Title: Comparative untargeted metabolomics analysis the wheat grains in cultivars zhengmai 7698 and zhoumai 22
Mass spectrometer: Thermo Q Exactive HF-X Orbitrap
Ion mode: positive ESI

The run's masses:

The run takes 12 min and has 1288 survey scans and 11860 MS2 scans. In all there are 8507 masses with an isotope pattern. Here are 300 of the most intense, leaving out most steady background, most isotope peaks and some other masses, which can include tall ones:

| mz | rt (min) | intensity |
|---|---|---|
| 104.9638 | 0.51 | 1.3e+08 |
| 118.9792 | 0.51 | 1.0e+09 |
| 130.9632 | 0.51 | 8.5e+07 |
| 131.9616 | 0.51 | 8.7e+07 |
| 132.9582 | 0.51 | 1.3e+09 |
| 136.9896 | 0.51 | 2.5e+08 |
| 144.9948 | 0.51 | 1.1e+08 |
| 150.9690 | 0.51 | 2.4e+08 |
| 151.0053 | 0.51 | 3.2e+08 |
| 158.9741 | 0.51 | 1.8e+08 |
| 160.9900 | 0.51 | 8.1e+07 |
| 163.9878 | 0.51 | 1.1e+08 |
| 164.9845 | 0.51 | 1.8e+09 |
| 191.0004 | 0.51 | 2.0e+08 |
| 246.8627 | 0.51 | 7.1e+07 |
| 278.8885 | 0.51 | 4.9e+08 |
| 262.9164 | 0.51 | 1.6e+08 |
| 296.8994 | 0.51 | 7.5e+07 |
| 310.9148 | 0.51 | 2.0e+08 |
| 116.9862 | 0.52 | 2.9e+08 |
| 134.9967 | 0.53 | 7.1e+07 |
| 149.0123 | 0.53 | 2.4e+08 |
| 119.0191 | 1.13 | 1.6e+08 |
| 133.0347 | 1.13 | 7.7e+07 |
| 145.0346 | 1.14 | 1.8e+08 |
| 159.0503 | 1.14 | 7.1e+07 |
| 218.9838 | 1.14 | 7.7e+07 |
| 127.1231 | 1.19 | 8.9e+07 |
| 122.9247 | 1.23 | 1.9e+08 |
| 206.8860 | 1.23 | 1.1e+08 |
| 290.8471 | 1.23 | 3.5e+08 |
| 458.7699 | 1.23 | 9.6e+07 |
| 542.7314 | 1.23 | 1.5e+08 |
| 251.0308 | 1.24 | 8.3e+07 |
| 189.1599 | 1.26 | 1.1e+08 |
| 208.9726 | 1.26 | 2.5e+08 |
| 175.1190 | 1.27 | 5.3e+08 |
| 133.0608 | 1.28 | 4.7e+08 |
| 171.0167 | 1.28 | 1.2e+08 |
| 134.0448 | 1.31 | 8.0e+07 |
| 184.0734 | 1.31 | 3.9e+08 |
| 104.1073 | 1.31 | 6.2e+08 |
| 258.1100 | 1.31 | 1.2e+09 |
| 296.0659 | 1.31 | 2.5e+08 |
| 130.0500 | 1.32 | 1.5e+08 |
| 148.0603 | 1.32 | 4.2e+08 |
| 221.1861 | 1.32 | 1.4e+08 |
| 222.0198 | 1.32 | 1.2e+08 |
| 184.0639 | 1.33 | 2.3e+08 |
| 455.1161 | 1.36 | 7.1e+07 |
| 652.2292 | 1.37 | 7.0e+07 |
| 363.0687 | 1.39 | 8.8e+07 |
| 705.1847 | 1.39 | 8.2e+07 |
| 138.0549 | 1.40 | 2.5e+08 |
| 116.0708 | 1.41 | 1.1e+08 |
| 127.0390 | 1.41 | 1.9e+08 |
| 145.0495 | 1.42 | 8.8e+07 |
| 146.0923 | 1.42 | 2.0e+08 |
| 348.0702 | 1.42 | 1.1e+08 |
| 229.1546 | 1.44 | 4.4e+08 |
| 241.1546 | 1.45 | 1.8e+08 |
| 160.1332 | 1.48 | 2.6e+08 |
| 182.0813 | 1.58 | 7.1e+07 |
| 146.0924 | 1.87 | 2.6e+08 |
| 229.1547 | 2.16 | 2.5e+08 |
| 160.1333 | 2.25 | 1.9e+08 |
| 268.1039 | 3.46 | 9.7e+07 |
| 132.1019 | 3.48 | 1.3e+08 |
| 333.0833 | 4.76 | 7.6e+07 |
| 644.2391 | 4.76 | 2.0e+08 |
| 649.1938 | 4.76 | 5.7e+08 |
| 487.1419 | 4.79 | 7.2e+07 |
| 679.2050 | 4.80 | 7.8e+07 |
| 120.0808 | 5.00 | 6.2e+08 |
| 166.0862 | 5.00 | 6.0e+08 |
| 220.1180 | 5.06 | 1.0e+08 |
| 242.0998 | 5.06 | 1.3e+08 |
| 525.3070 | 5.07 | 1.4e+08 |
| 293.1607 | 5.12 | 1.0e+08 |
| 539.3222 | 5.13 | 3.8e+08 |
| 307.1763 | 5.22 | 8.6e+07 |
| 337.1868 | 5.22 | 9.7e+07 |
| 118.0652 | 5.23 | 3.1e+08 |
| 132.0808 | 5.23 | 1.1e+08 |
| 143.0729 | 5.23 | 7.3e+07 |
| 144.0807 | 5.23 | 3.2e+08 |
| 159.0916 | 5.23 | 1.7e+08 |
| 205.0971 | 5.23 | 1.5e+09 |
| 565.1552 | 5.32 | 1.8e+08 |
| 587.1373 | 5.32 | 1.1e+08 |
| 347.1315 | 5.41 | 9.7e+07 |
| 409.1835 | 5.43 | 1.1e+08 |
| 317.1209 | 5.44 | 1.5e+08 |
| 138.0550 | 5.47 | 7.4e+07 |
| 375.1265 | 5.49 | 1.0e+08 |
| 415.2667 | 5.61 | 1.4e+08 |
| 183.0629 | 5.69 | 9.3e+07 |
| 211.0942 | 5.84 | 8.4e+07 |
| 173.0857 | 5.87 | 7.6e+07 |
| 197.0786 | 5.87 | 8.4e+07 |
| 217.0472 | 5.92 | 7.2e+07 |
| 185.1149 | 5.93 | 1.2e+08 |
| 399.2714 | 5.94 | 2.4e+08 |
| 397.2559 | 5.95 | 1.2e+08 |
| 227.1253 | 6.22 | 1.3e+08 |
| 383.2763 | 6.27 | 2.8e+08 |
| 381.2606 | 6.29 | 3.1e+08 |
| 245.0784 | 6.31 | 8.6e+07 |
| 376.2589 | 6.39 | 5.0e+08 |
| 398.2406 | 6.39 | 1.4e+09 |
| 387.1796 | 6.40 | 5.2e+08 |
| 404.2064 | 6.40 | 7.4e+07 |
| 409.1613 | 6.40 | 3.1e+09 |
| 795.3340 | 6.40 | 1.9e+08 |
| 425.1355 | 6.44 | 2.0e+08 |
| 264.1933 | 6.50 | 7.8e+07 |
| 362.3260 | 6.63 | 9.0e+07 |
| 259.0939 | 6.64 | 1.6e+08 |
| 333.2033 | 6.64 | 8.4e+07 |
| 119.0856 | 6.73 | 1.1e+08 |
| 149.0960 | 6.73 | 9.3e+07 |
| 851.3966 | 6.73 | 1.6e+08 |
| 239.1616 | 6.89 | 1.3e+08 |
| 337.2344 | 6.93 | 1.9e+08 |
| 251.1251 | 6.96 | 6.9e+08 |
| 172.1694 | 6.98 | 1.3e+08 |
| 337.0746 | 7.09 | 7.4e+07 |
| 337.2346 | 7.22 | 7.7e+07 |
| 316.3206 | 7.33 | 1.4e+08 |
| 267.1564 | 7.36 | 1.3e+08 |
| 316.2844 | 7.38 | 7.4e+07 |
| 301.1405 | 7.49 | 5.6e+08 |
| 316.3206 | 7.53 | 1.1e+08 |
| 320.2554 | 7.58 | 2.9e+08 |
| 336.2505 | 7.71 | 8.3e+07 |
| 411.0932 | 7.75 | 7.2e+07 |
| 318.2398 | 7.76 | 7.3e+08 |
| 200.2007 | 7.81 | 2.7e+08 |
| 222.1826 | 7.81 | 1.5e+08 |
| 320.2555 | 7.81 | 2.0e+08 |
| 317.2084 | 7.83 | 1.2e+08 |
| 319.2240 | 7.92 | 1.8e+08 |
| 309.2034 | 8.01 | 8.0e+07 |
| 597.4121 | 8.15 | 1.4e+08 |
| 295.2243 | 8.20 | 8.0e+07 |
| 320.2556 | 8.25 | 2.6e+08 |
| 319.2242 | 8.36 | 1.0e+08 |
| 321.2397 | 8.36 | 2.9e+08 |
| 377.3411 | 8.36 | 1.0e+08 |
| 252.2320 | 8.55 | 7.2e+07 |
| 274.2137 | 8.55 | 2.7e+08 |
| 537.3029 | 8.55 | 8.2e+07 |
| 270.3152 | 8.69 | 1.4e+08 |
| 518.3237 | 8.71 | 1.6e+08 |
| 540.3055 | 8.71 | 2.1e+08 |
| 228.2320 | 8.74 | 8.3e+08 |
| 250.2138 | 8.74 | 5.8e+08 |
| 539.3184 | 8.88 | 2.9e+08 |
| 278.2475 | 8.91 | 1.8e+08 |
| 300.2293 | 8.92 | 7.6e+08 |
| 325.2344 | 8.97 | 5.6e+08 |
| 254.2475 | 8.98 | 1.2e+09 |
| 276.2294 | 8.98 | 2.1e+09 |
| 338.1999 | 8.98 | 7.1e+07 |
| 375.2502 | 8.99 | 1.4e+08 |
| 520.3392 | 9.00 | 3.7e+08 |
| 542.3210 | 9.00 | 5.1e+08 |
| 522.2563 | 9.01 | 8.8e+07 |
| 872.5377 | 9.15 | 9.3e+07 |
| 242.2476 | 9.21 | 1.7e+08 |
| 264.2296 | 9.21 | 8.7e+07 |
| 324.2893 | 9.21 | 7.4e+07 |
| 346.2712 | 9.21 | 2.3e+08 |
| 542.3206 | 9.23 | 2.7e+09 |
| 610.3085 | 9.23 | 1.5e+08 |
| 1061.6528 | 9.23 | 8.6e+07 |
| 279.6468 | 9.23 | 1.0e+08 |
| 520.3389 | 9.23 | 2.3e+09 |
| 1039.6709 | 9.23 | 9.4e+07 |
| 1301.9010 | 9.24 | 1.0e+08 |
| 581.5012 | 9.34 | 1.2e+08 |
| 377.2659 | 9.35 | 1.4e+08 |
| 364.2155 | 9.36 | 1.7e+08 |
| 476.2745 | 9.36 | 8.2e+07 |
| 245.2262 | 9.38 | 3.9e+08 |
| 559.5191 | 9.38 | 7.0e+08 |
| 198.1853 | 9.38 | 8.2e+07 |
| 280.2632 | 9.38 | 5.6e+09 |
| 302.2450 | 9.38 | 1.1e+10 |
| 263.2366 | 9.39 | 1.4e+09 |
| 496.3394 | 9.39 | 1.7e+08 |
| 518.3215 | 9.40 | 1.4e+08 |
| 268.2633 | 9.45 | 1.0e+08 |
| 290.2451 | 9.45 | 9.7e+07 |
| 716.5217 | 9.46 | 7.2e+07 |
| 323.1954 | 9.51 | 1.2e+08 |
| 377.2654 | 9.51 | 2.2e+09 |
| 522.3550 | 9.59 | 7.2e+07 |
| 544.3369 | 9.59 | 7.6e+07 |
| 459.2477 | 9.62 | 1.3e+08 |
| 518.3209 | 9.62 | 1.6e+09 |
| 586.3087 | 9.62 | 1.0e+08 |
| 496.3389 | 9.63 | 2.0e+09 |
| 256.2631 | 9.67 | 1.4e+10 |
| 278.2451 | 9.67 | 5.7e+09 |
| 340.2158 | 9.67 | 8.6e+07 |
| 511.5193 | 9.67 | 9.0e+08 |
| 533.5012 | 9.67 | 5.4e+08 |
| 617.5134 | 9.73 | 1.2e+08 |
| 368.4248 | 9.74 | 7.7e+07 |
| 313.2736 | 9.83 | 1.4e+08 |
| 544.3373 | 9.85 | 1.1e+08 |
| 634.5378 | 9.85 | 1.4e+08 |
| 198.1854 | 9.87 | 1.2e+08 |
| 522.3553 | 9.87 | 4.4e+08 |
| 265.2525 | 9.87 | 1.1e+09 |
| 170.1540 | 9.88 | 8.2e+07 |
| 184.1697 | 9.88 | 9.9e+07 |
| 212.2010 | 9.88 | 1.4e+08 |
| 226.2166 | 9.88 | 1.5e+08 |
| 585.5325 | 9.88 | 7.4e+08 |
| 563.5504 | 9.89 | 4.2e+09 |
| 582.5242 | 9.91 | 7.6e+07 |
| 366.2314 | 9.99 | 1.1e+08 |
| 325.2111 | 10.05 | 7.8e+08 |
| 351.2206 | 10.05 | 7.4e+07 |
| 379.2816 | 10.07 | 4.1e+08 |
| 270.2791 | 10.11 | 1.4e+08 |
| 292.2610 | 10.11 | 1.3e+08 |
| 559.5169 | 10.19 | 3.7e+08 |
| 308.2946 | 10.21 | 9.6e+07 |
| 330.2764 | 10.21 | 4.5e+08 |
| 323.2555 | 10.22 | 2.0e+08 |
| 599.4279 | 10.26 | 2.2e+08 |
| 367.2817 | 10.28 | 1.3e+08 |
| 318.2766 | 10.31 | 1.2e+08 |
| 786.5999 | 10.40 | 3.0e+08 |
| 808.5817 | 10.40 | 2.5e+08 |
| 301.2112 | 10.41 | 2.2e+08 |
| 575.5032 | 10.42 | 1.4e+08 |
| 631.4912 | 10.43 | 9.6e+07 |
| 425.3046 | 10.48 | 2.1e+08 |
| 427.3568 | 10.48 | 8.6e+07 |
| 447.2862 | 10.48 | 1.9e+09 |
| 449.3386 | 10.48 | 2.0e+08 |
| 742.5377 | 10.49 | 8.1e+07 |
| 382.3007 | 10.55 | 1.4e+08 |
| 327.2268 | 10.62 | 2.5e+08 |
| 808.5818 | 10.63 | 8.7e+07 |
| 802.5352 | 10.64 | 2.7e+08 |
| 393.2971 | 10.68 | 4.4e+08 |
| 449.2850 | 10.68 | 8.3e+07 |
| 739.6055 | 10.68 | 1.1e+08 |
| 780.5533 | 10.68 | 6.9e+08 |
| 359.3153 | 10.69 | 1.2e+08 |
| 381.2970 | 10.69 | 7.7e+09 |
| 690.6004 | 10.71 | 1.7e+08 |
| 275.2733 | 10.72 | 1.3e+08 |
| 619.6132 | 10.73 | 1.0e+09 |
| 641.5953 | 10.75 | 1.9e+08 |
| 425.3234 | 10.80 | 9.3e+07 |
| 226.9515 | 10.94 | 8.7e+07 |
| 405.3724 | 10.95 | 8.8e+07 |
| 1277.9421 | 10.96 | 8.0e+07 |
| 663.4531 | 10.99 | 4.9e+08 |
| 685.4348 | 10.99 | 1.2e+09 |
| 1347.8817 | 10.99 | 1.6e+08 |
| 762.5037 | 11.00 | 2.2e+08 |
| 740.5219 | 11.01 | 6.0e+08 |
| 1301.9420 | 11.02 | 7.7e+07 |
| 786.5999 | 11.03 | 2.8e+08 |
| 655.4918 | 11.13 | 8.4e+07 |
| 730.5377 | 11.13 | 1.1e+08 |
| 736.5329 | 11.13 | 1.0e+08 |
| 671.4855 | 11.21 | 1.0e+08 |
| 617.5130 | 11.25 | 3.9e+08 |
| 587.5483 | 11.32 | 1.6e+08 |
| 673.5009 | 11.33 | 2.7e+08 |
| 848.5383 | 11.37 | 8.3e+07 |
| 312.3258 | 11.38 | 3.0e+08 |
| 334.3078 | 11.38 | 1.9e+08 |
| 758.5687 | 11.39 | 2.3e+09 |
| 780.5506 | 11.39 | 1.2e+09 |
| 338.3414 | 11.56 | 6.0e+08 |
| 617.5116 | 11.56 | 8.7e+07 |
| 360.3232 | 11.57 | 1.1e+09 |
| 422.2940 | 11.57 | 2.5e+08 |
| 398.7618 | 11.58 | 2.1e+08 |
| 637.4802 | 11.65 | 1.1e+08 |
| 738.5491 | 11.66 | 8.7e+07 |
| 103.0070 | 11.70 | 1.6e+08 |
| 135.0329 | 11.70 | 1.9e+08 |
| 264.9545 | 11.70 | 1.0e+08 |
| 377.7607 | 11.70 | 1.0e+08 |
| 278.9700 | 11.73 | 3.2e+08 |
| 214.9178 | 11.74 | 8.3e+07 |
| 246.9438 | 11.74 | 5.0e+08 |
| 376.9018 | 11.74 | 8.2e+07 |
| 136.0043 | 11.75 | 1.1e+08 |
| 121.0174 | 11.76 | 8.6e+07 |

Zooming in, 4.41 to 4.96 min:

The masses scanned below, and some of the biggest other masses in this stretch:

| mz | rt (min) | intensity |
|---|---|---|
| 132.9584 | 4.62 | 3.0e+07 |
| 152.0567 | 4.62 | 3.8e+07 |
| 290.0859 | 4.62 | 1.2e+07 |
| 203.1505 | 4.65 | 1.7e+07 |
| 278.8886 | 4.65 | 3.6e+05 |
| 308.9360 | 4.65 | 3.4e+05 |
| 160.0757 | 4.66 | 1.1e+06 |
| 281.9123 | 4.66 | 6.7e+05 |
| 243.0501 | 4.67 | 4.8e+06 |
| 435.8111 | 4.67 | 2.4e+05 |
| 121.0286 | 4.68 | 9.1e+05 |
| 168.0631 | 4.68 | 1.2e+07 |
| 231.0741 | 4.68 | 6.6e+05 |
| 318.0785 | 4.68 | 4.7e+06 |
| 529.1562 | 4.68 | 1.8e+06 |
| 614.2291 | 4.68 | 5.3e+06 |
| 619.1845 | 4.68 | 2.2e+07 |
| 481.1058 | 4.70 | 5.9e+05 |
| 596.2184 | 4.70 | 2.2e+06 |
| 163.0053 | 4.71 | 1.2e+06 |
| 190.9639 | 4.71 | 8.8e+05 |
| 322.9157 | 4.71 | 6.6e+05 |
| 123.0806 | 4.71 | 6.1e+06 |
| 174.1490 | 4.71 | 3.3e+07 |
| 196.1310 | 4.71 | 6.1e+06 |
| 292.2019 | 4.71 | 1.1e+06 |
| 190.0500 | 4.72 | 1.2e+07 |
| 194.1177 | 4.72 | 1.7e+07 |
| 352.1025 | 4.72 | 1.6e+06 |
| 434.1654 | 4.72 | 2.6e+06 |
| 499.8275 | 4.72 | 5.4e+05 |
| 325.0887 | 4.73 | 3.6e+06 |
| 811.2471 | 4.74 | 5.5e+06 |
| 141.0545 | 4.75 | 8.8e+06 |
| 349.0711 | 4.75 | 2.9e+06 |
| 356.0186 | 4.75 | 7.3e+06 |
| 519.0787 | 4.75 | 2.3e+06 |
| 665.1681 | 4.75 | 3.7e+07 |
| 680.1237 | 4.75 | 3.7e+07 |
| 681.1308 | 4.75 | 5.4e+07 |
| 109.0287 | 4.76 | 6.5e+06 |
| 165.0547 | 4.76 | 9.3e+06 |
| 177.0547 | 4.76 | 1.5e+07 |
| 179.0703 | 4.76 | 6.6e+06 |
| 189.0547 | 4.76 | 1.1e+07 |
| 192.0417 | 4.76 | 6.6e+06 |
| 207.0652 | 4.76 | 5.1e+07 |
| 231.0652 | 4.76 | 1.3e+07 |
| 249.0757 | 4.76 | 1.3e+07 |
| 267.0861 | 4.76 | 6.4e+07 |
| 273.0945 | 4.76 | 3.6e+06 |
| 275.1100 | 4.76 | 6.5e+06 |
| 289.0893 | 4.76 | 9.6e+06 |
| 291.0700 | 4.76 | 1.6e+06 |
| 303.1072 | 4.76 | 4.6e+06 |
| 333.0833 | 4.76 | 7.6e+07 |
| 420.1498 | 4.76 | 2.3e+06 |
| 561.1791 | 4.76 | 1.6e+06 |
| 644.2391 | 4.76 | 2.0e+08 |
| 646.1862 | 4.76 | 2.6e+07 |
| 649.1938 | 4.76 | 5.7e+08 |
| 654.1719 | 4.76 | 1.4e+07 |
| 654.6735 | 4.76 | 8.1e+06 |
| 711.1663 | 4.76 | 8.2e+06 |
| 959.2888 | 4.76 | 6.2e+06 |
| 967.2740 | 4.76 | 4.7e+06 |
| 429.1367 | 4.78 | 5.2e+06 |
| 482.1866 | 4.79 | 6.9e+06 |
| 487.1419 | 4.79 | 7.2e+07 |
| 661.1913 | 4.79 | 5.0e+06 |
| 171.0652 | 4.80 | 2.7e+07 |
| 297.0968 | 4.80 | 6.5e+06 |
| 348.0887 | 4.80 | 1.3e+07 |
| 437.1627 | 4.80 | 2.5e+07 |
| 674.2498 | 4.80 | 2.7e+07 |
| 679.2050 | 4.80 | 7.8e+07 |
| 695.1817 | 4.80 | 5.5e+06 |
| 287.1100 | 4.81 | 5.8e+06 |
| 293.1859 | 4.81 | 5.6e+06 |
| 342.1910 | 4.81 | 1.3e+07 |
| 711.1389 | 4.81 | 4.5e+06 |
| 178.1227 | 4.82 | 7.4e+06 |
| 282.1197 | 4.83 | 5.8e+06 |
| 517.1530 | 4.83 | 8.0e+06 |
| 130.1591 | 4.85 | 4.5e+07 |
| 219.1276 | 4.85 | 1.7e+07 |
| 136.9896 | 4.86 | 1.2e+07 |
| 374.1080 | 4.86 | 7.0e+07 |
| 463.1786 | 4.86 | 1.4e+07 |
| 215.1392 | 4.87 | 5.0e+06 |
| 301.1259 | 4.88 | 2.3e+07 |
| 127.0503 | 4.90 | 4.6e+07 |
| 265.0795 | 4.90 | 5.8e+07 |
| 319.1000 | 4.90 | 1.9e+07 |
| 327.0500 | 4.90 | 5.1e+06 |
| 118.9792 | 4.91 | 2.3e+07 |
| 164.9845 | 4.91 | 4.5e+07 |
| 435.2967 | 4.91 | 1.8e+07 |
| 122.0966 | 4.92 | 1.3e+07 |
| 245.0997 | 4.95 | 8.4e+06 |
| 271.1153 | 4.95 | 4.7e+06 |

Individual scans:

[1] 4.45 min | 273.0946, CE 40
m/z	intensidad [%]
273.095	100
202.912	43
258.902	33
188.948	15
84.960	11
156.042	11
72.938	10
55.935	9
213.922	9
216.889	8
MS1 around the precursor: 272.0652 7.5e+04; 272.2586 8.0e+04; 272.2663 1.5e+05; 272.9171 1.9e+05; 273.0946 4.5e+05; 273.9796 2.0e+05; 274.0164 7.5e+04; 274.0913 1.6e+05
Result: Likely inorganic or metal-containing ion.

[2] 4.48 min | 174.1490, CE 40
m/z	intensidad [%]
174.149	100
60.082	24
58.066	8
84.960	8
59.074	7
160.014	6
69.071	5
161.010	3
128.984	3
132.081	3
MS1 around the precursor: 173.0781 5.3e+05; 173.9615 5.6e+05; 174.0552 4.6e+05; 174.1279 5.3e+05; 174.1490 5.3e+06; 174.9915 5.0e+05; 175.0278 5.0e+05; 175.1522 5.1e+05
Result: Likely formula C9H19NO2 ([M+H]+, ion C9H20NO2+).
Annotated peaks: m/z 174.149 C9H20NO2+ (precursor) | m/z 69.071 C5H9+ | m/z 60.082 C3H10N+ | m/z 58.066 C3H8N+

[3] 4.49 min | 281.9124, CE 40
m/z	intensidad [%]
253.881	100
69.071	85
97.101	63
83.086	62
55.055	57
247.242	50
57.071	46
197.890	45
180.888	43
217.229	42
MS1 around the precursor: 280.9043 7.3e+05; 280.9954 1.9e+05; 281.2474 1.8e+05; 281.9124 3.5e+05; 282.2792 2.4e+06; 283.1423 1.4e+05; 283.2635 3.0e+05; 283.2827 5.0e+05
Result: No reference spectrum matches. No confident formula. Neutral losses: C2H4 to 253.881. Small ions: 69.071 C5H9+, 57.071 C4H9+, 55.055 C4H7+. The spectrum may be mixed.

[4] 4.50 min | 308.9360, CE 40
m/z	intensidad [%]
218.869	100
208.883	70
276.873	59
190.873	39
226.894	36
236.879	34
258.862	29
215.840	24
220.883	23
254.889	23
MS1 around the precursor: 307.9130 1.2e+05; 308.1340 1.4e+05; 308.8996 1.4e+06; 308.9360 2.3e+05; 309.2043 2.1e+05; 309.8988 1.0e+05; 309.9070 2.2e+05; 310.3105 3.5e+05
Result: Likely inorganic or metal-containing ion. The spectrum may be mixed.

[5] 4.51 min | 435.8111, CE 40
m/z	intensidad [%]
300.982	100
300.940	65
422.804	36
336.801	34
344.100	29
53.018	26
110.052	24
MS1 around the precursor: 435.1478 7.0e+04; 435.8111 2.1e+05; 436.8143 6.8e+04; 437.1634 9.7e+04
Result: Likely inorganic or metal-containing ion.

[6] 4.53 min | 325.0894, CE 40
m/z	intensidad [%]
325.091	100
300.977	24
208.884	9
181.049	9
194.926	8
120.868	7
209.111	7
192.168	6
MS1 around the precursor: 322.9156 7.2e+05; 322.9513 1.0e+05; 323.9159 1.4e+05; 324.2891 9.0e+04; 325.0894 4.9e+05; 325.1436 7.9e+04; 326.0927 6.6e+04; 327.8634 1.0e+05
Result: Tentative composition C13H18NaO8+. This scan alone may not settle the call.

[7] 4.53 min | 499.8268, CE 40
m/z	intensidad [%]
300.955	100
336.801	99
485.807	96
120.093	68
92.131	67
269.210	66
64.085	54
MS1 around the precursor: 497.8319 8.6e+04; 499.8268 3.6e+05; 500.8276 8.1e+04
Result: Likely inorganic or metal-containing ion. This scan alone may not settle the call.

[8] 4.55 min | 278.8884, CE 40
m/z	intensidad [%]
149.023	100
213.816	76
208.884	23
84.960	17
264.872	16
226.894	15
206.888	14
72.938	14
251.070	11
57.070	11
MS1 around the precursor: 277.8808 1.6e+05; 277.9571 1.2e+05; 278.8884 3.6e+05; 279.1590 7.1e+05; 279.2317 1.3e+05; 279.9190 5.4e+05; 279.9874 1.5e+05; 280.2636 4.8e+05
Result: Likely inorganic or metal-containing ion. The spectrum may be mixed.

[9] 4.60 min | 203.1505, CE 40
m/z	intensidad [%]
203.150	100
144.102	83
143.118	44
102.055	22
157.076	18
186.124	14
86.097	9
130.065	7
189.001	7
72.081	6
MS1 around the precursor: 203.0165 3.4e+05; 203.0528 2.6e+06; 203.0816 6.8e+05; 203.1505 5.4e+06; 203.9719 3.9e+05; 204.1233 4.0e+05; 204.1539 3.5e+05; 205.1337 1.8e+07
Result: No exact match. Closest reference: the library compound, C=CC(=O)NCCCCN=C(N)N ([M+H]+ 185.1397), shifted by +18.0106 (+H2O). That gives C8H19N4O2+. Treat the relationship as a lead only.
Annotated peaks: m/z 203.150 C8H19N4O2+ (precursor) | m/z 186.124 C8H16N3O2+ (NH3 lost) | m/z 144.102 C7H14NO2+ (CH5N3 lost) | m/z 143.118 C7H15N2O+ (CH4N2O lost) | m/z 102.055 C4H8NO2+ | m/z 72.081 C4H10N+

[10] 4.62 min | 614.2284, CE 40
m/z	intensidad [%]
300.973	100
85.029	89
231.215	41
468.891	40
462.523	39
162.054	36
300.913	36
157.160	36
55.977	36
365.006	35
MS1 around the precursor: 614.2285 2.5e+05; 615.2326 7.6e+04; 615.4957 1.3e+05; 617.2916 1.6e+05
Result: Tentative composition C24H40NO17+. This scan alone may not settle the call.

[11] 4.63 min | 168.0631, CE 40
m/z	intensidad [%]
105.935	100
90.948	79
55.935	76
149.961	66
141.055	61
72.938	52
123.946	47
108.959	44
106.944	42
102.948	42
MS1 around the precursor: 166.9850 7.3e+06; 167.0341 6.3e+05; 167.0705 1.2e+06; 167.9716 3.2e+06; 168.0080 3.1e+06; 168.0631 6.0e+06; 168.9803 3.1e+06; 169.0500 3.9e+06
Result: Likely inorganic or metal-containing ion. The spectrum may be mixed.

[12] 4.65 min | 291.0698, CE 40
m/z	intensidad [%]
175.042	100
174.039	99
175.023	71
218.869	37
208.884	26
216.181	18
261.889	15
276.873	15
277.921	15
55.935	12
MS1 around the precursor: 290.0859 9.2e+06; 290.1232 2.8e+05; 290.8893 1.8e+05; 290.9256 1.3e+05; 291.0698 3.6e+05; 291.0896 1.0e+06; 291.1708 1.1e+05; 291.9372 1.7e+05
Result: Tentative composition C10H12N4NaO5+. This spectrum alone may not be enough to confirm it. The spectrum may be mixed.

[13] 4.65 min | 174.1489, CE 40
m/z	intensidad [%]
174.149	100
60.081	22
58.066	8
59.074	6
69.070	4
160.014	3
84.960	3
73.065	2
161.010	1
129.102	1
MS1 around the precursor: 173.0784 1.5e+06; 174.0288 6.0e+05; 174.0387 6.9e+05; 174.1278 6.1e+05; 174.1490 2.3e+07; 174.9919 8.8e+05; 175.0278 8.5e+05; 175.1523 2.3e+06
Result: The ion is C9H20NO2+. Likely class: Carboxylic acids and derivatives.
Annotated peaks: m/z 174.149 C9H20NO2+ (precursor) | m/z 73.065 C4H9O+ | m/z 69.070 C5H9+ | m/z 60.081 C3H10N+ | m/z 58.066 C3H8N+

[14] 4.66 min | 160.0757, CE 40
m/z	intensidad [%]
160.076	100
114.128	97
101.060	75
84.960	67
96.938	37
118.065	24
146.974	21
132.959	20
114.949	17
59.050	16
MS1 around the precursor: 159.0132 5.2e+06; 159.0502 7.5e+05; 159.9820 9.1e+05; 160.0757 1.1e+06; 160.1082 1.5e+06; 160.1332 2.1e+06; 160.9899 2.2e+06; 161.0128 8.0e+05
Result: Tentative composition C10H10NO+. Possibly formed in the source. Some main peaks are unassigned, so the spectrum may be mixed. The spectrum may be mixed.

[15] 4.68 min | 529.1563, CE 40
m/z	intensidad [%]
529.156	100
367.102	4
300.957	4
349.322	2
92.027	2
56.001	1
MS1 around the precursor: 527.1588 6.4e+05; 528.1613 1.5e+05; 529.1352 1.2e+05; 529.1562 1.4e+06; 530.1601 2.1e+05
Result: Tentative composition C18H32NaO16+. The selected precursor is its M+2 isotope peak.

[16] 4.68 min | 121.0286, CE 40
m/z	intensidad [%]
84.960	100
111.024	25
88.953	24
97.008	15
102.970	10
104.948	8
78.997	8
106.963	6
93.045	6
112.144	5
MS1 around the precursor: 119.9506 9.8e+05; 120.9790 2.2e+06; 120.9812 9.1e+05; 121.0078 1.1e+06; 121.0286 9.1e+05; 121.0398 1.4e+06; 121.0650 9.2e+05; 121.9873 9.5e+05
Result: Tentative composition C7H5O2+. Possibly formed in the source. Some main peaks are unassigned, so the spectrum may be mixed. The spectrum may be mixed.

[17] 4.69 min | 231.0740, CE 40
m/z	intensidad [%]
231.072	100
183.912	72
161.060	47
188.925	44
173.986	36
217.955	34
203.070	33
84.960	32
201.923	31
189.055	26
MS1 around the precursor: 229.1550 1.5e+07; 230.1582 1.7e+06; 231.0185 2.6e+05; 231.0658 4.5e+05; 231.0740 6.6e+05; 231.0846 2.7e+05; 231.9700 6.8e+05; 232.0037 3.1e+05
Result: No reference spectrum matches. No confident formula. The spectrum may be mixed.

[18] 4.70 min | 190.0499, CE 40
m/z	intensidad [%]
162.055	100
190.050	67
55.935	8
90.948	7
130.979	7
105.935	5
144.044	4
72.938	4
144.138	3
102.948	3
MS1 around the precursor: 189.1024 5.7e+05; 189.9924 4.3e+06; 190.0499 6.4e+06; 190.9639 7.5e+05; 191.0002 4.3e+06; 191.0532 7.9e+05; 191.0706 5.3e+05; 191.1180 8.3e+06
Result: The ion is C10H8NO3+. This scan alone may not settle the call. The spectrum may be mixed.
Annotated peaks: m/z 190.050 C10H8NO3+ (precursor) | m/z 162.055 C9H8NO2+ (CO lost)
Ranked candidates for C10H7NO3 [M+H]+: Kynurenic acid, O=C(O)c1cc(=O)c2ccccc2[nH]1 (0.23) | 8-hydroxy-2-quinolinecarboxylic acid, O=C(O)c1ccc2cccc(O)c2n1 (0.07) | (4-oxo-1H-quinolin-2-yl) formate, O=COc1cc(=O)c2ccccc2[nH]1 (0.03) | none of these (0.67)

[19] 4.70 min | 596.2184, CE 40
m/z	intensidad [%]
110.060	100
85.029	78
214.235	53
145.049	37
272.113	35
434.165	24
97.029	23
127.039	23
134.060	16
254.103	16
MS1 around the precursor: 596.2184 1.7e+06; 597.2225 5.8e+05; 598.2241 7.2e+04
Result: Likely formula C24H37NO16 ([M+H]+, ion C24H38NO16+).
Annotated peaks: m/z 434.165 C18H28NO11+ | m/z 272.113 C12H18NO6+ | m/z 254.103 C12H16NO5+ | m/z 145.049 C6H9O4+ | m/z 134.060 C8H8NO+ | m/z 127.039 C6H7O3+ | m/z 110.060 C6H8NO+ | m/z 97.029 C5H5O2+ | m/z 85.029 C4H5O2+

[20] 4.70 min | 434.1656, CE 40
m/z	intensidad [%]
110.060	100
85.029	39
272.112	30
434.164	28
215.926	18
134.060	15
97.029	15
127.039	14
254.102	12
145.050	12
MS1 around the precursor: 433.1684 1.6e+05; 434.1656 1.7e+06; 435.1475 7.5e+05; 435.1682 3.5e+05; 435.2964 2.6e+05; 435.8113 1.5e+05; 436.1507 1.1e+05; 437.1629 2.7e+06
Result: Elutes with scan 19, whose fragments include this mass, so it may be a piece broken off in the ion source. From this scan alone: Likely formula C18H27NO11 ([M+H]+, ion C18H28NO11+).
Annotated peaks: m/z 434.164 C18H28NO11+ (precursor) | m/z 254.102 C12H16NO5+ | m/z 145.050 C6H9O4+ | m/z 134.060 C8H8NO+ | m/z 127.039 C6H7O3+ | m/z 110.060 C6H8NO+ | m/z 97.029 C5H5O2+ | m/z 85.029 C4H5O2+

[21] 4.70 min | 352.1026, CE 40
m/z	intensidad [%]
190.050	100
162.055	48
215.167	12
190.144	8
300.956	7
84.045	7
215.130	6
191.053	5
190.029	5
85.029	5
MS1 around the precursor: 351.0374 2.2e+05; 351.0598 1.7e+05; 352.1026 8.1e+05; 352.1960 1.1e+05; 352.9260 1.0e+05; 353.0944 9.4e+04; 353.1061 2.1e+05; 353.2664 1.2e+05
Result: Likely formula C16H17NO8 ([M+H]+, ion C16H18NO8+).
Annotated peaks: m/z 190.050 C10H8NO3+ | m/z 162.055 C9H8NO2+ | m/z 85.029 C4H5O2+ | m/z 84.045 C4H6NO+

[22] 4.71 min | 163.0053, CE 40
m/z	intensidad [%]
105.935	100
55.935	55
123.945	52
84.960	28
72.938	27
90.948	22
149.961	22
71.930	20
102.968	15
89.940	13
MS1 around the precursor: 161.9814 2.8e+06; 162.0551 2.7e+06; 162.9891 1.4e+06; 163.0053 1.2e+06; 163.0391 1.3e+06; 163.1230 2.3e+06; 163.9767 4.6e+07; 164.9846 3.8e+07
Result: Likely inorganic or metal-containing ion. The spectrum may be mixed.

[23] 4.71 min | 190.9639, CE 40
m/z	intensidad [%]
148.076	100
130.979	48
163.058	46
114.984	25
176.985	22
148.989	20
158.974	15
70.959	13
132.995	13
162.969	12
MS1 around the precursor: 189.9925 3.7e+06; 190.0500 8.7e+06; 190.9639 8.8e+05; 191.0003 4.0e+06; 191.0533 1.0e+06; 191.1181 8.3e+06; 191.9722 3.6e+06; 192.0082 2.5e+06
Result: Likely inorganic or metal-containing ion. The spectrum may be mixed.

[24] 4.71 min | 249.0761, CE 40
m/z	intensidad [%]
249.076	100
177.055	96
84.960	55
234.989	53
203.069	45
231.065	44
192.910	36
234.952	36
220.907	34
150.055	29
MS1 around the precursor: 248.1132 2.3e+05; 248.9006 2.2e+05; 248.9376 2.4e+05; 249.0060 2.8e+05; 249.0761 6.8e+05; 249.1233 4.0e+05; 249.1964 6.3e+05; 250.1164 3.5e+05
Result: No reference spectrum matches. No confident formula. The spectrum may be mixed.

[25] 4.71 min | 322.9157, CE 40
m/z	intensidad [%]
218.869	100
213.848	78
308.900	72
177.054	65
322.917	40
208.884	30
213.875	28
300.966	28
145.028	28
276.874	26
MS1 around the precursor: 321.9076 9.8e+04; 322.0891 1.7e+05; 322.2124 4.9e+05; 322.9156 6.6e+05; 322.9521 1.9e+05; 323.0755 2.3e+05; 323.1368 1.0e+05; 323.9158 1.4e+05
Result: Likely inorganic or metal-containing ion. The spectrum may be mixed.

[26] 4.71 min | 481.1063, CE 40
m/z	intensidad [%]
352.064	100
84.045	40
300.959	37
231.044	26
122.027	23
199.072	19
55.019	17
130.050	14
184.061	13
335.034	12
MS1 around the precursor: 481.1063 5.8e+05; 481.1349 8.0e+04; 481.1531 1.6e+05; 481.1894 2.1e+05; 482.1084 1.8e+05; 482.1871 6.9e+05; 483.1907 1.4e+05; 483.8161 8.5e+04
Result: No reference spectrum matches. No confident formula. Neutral losses: C5H7NO3 to 352.064. Small ions: 130.050 C5H8NO3+, 84.045 C4H6NO+, 55.019 C3H3O+. Possible markers: 84.045 (glutamate or glutamine fragment).

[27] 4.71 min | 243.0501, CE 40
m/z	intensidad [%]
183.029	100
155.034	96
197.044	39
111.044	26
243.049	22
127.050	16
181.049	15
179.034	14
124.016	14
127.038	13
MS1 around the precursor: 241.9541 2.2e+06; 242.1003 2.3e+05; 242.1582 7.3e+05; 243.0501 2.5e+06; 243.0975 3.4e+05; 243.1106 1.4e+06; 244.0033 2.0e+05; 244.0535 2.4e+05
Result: The ion is C10H11O7+.
Annotated peaks: m/z 243.049 C10H11O7+ (precursor) | m/z 197.044 C9H9O5+ (CH2O2 lost) | m/z 183.029 C8H7O5+ (C2H4O2 lost) | m/z 181.049 C9H9O4+ (CH2O3 lost) | m/z 179.034 C9H7O4+ (CH2O2 + H2O lost) | m/z 155.034 C7H7O4+ (C3H4O3 lost) | m/z 124.016 C6H4O3+• | m/z 111.044 C6H7O2+

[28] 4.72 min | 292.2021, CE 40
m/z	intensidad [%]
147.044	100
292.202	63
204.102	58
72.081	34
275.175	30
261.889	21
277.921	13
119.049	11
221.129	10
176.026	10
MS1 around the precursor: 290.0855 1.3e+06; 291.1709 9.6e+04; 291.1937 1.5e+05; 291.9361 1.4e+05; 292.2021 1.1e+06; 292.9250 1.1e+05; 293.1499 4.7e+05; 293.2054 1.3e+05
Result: Likely formula C16H25N3O2 ([M+H]+, ion C16H26N3O2+).
Annotated peaks: m/z 292.202 C16H26N3O2+ (precursor) | m/z 275.175 C16H23N2O2+ (NH3 lost) | m/z 221.129 C12H17N2O2+ (C4H9N lost) | m/z 204.102 C12H14NO2+ (C4H12N2 lost) | m/z 147.044 C9H7O2+ | m/z 119.049 C8H7O+ | m/z 72.081 C4H10N+
Ranked candidates for C16H25N3O2 [M+H]+: NCCCCNCCCNC(=O)C=Cc1ccc(O)cc1 (in silico) (0.19) | p-Coumaroyl spermidine, NCCCNCCCCNC(=O)C=Cc1ccc(O)cc1 (0.13) | none of these (0.68)

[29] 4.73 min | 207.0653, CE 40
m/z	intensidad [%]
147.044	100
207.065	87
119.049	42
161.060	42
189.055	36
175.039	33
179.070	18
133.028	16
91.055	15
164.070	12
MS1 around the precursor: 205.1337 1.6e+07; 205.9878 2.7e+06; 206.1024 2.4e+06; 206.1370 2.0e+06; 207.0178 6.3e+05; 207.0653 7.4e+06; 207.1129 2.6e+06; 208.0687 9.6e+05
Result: The ion is C11H11O4+.
Annotated peaks: m/z 207.065 C11H11O4+ (precursor) | m/z 189.055 C11H9O3+ (H2O lost) | m/z 179.070 C10H11O3+ (CO lost) | m/z 175.039 C10H7O3+ (CH4O lost) | m/z 161.060 C10H9O2+ (CH2O2 lost) | m/z 147.044 C9H7O2+ (C2H4O2 lost) | m/z 133.028 C8H5O2+ (C3H6O2 lost) | m/z 119.049 C8H7O+ (C3H4O3 lost) | m/z 91.055 C7H7+

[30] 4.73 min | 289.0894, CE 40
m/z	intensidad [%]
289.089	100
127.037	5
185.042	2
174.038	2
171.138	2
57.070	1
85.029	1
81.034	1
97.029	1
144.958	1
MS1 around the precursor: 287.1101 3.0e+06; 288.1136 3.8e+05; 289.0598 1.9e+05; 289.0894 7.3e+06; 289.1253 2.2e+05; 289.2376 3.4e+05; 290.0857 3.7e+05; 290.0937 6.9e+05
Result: Likely formula C10H18O8 ([M+Na]+, ion C10H18NaO8+).
Annotated peaks: m/z 289.089 C10H18NaO8+ (precursor) | m/z 185.042 C6H10NaO5+ | m/z 127.037 C4H8NaO3+ | m/z 97.029 C5H5O2+ | m/z 85.029 C4H5O2+ | m/z 81.034 C5H5O+ | m/z 57.070 C4H9+

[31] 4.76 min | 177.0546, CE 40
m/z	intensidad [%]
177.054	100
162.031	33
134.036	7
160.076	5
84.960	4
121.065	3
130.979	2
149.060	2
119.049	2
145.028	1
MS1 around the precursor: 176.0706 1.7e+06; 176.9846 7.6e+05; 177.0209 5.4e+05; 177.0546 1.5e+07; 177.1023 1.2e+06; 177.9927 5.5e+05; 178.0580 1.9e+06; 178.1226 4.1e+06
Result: The ion is C10H9O3+.
Annotated peaks: m/z 177.054 C10H9O3+ (precursor) | m/z 162.031 C9H6O3+• | m/z 149.060 C9H9O2+ (CO lost) | m/z 134.036 C8H6O2+• | m/z 121.065 C8H9O+ (C2O2 lost) | m/z 119.049 C8H7O+ (C2H2O2 lost)

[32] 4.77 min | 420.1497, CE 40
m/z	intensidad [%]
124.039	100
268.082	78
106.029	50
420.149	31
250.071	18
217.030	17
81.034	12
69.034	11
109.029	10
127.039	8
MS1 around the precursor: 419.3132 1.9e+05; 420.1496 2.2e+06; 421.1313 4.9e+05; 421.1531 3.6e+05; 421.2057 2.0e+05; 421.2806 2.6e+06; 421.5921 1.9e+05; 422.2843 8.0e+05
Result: Likely formula C17H25NO11 ([M+H]+, ion C17H26NO11+). Likely class: Fatty Acyls.
Annotated peaks: m/z 420.149 C17H26NO11+ (precursor) | m/z 268.082 C12H14NO6+ | m/z 127.039 C6H7O3+ | m/z 124.039 C6H6NO2+ | m/z 109.029 C6H5O2+ | m/z 106.029 C6H4NO+ | m/z 81.034 C5H5O+ | m/z 69.034 C4H5O+
Ranked candidates for C17H25NO11 [M+H]+: O=C(OCC1OC(OCC(O)C(O)C(O)CO)C(O)C(O)C1O)c1cccnc1 (in silico) (0.16) | O=C(OCC1OC(OC(C(O)CO)C(O)CO)C(O)C(O)C1O)c1cccnc1 (in silico) (0.03) | O=C(OCC1OC(OC(CO)C(O)C(O)CO)C(O)C(O)C1O)c1cccnc1 (in silico) (0.03) | none of these (0.78)

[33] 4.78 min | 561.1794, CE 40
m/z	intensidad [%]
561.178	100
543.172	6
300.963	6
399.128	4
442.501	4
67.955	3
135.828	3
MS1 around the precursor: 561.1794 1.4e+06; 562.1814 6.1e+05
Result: Tentative composition C22H34NaO15+.

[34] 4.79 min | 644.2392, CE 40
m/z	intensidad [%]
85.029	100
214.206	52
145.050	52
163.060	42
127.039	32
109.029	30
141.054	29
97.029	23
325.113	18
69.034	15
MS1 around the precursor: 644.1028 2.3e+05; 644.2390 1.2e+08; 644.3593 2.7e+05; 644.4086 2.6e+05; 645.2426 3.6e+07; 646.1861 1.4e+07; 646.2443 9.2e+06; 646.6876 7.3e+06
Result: Likely formula C25H38O18 ([M+NH4]+, ion C25H42NO18+).
Annotated peaks: m/z 325.113 C12H21O10+ | m/z 163.060 C6H11O5+ | m/z 145.050 C6H9O4+ | m/z 141.054 C7H9O3+ | m/z 127.039 C6H7O3+ | m/z 109.029 C6H5O2+ | m/z 97.029 C5H5O2+ | m/z 85.029 C4H5O2+ | m/z 69.034 C4H5O+
Ranked candidates for C25H38O18 [M+NH4]+: COc1cc(O)ccc1OC1OC(COC2OC(COC3OC(CO)C(O)C(O)C3O)C(O)C(O)C2O)C(O)C(O)C1O (0.07) | COc1cc(OC2OC(COC3OC(COC4OC(CO)C(O)C(O)C4O)C(O)C(O)C3O)C(O)C(O)C2O)ccc1O (0.07) | COc1ccc(OC2OC(COC3OC(COC4OC(CO)C(O)C(O)C4O)C(O)C(O)C3O)C(O)C(O)C2O)cc1O (0.06) | none of these (0.80)

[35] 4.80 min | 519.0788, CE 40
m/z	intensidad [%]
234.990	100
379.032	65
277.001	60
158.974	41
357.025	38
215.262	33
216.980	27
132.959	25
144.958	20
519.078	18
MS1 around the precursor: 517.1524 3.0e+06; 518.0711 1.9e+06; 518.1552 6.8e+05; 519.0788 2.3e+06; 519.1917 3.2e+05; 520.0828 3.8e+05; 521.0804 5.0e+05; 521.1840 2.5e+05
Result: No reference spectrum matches. Ranked ion formulas (unconfirmed): C18H26NaO12P2+, score 0.10.

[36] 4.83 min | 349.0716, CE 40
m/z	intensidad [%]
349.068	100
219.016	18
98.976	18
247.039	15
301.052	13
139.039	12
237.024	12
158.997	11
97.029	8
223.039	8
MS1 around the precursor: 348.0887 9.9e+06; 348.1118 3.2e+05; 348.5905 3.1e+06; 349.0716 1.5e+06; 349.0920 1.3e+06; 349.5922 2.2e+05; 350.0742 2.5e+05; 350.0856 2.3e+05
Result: Probably not a sample metabolite as such: calcium adduct ion, CaC17H18O4Na+. The spectrum may be mixed.

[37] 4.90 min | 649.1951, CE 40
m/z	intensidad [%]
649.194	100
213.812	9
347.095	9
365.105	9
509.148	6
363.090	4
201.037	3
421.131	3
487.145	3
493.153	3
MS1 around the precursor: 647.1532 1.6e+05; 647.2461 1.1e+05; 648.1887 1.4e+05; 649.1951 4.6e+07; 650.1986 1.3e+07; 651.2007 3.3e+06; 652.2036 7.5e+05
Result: Appears at about the same time as scan 34, and together they fit one molecule, C25H38O18, as [M+NH4]+ there and [M+Na]+ here. That would make the ion C25H38NaO18+.
Annotated peaks: m/z 649.194 C25H38NaO18+ (precursor) | m/z 509.148 C18H30NaO15+ | m/z 493.153 C18H30NaO14+ | m/z 487.145 C19H28NaO13+ | m/z 421.131 C15H26NaO12+ | m/z 365.105 C12H22NaO11+ | m/z 363.090 C12H20NaO11+ | m/z 347.095 C12H20NaO10+ | m/z 201.037 C6H10NaO6+

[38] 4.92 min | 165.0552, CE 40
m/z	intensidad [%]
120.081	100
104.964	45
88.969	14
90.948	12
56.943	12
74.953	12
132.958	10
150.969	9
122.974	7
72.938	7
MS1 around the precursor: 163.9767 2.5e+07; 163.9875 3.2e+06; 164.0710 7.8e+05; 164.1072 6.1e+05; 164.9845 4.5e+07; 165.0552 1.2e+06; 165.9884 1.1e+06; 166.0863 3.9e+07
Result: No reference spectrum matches. No confident formula. The spectrum may be mixed.

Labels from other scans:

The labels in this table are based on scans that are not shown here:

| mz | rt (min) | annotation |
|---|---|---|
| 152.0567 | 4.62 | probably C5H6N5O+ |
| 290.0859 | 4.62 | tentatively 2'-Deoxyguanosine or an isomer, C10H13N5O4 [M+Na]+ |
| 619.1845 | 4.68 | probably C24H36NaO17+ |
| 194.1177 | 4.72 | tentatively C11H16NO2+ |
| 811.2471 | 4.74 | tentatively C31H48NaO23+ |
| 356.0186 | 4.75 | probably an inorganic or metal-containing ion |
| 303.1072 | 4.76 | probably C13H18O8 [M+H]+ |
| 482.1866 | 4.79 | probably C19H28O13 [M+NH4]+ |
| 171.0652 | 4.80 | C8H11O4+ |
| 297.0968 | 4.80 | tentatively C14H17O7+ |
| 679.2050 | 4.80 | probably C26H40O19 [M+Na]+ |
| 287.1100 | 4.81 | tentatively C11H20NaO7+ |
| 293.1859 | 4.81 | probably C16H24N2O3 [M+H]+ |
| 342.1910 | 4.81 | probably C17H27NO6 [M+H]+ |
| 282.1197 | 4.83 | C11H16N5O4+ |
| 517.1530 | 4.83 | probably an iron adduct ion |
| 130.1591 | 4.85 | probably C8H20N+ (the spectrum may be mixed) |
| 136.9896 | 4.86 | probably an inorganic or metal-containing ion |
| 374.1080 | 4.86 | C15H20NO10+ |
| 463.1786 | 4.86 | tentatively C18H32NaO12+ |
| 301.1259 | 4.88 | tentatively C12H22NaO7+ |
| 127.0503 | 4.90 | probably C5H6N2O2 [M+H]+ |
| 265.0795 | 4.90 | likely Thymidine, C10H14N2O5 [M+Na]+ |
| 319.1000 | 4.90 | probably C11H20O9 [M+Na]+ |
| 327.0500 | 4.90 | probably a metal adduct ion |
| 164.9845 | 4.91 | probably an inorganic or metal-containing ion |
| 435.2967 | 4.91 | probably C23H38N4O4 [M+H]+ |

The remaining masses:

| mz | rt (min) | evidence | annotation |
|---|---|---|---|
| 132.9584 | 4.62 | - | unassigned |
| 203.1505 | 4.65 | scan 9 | C8H19N4O2+ |
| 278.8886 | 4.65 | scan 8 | probably an inorganic or metal-containing ion |
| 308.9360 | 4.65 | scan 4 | probably an inorganic or metal-containing ion |
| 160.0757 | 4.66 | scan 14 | tentatively C10H10NO+ (the spectrum may be mixed) |
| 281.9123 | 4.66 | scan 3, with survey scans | probably an isotope peak of 279.9189 |
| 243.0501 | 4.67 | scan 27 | C10H11O7+ |
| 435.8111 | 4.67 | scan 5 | probably an inorganic or metal-containing ion |
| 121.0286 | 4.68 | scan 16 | tentatively C7H5O2+ (the spectrum may be mixed) |
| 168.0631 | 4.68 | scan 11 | probably an inorganic or metal-containing ion |
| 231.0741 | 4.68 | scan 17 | unassigned |
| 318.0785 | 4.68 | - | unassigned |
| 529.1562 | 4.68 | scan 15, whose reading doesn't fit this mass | unassigned |
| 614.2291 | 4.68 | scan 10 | tentatively C24H40NO17+ |
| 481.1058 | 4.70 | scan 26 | unassigned |
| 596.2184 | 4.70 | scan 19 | probably C24H37NO16 [M+H]+ |
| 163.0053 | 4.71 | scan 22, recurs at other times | probably an inorganic or metal-containing ion (perhaps background, or a peak's tail) |
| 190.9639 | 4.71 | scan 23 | probably an inorganic or metal-containing ion |
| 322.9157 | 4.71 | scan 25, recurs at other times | probably an inorganic or metal-containing ion (perhaps background, or a peak's tail) |
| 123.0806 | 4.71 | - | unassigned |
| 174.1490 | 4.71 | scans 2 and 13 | probably C9H19NO2 [M+H]+ |
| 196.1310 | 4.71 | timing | probably [M+Na]+ of the molecule that gives 174.1490 (C9H19NO2) |
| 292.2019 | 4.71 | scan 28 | probably C16H25N3O2 [M+H]+ |
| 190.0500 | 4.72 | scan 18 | probably C10H8NO3+ (the spectrum may be mixed) |
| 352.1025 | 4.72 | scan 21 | probably C16H17NO8 [M+H]+ |
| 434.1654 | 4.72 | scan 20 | probably C18H27NO11 [M+H]+ |
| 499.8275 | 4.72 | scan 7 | probably an inorganic or metal-containing ion |
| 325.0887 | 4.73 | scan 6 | tentatively C13H18NaO8+ |
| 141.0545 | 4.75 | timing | probably an in-source fragment of the molecule that gives 644.2391 (C25H38O18) |
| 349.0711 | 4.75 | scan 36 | probably a calcium adduct ion |
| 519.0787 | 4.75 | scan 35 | unassigned |
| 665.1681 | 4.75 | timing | probably [M+K]+ of the molecule that gives 644.2391 (C25H38O18) |
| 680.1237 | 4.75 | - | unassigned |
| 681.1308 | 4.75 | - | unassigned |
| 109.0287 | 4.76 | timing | probably an in-source fragment of the molecule that gives 644.2391 (C25H38O18) |
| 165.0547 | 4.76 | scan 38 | unassigned |
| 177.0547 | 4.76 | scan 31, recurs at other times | C10H9O3+ (perhaps background, or a peak's tail) |
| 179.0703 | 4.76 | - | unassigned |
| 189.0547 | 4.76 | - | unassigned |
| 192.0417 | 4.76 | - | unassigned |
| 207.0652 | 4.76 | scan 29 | C11H11O4+ |
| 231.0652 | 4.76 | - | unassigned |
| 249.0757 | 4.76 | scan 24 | unassigned |
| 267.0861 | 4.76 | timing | probably [M+H-2H2O]+ of the molecule that gives 303.1072 (C13H18O8) |
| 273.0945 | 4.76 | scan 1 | probably an inorganic or metal-containing ion |
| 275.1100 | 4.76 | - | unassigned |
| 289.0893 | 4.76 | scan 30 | probably C10H18O8 [M+Na]+ |
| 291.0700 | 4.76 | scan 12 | tentatively C10H12N4NaO5+ (the spectrum may be mixed) |
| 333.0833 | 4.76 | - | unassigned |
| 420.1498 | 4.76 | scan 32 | probably C17H25NO11 [M+H]+ |
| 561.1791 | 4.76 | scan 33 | tentatively C22H34NaO15+ |
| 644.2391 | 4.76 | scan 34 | probably C25H38O18 [M+NH4]+ |
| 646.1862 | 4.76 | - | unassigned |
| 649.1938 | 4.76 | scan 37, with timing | probably [M+Na]+ of the molecule that gives 644.2391 (C25H38O18) |
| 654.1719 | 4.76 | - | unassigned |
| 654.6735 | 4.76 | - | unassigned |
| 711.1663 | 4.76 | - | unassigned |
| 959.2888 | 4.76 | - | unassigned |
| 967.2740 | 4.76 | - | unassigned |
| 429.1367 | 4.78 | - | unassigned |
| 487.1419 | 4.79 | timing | probably [M+Na]+ of the molecule that gives 482.1866 (C19H28O13) |
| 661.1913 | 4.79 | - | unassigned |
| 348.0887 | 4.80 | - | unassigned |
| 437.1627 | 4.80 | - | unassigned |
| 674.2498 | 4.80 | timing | probably [M+NH4]+ of the molecule that gives 679.2050 (C26H40O19) |
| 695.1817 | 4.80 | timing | probably [M+K]+ of the molecule that gives 679.2050 (C26H40O19) |
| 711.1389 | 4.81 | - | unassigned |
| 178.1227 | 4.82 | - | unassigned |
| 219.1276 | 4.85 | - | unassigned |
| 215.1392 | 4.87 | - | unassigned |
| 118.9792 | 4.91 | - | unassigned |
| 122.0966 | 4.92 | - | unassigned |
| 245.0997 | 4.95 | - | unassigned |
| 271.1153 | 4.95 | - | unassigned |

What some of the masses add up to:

- At 4.71 min, 2 masses probably come from one molecule, C9H19NO2: 174.1490 [M+H]+ and 196.1310 [M+Na]+.
- At 4.76 min, 5 masses probably come from one molecule, C25H38O18: 644.2391 [M+NH4]+, 649.1938 [M+Na]+, 665.1681 [M+K]+, 109.0287 fragment and 141.0545 fragment.
- At 4.76 min, 2 masses probably come from one molecule, C13H18O8: 303.1072 [M+H]+ and 267.0861 [M+H-2H2O]+.
- At 4.79 min, 2 masses probably come from one molecule, C19H28O13: 482.1866 [M+NH4]+ and 487.1419 [M+Na]+.
- At 4.80 min, 3 masses probably come from one molecule, C26H40O19: 679.2050 [M+Na]+, 674.2498 [M+NH4]+ and 695.1817 [M+K]+.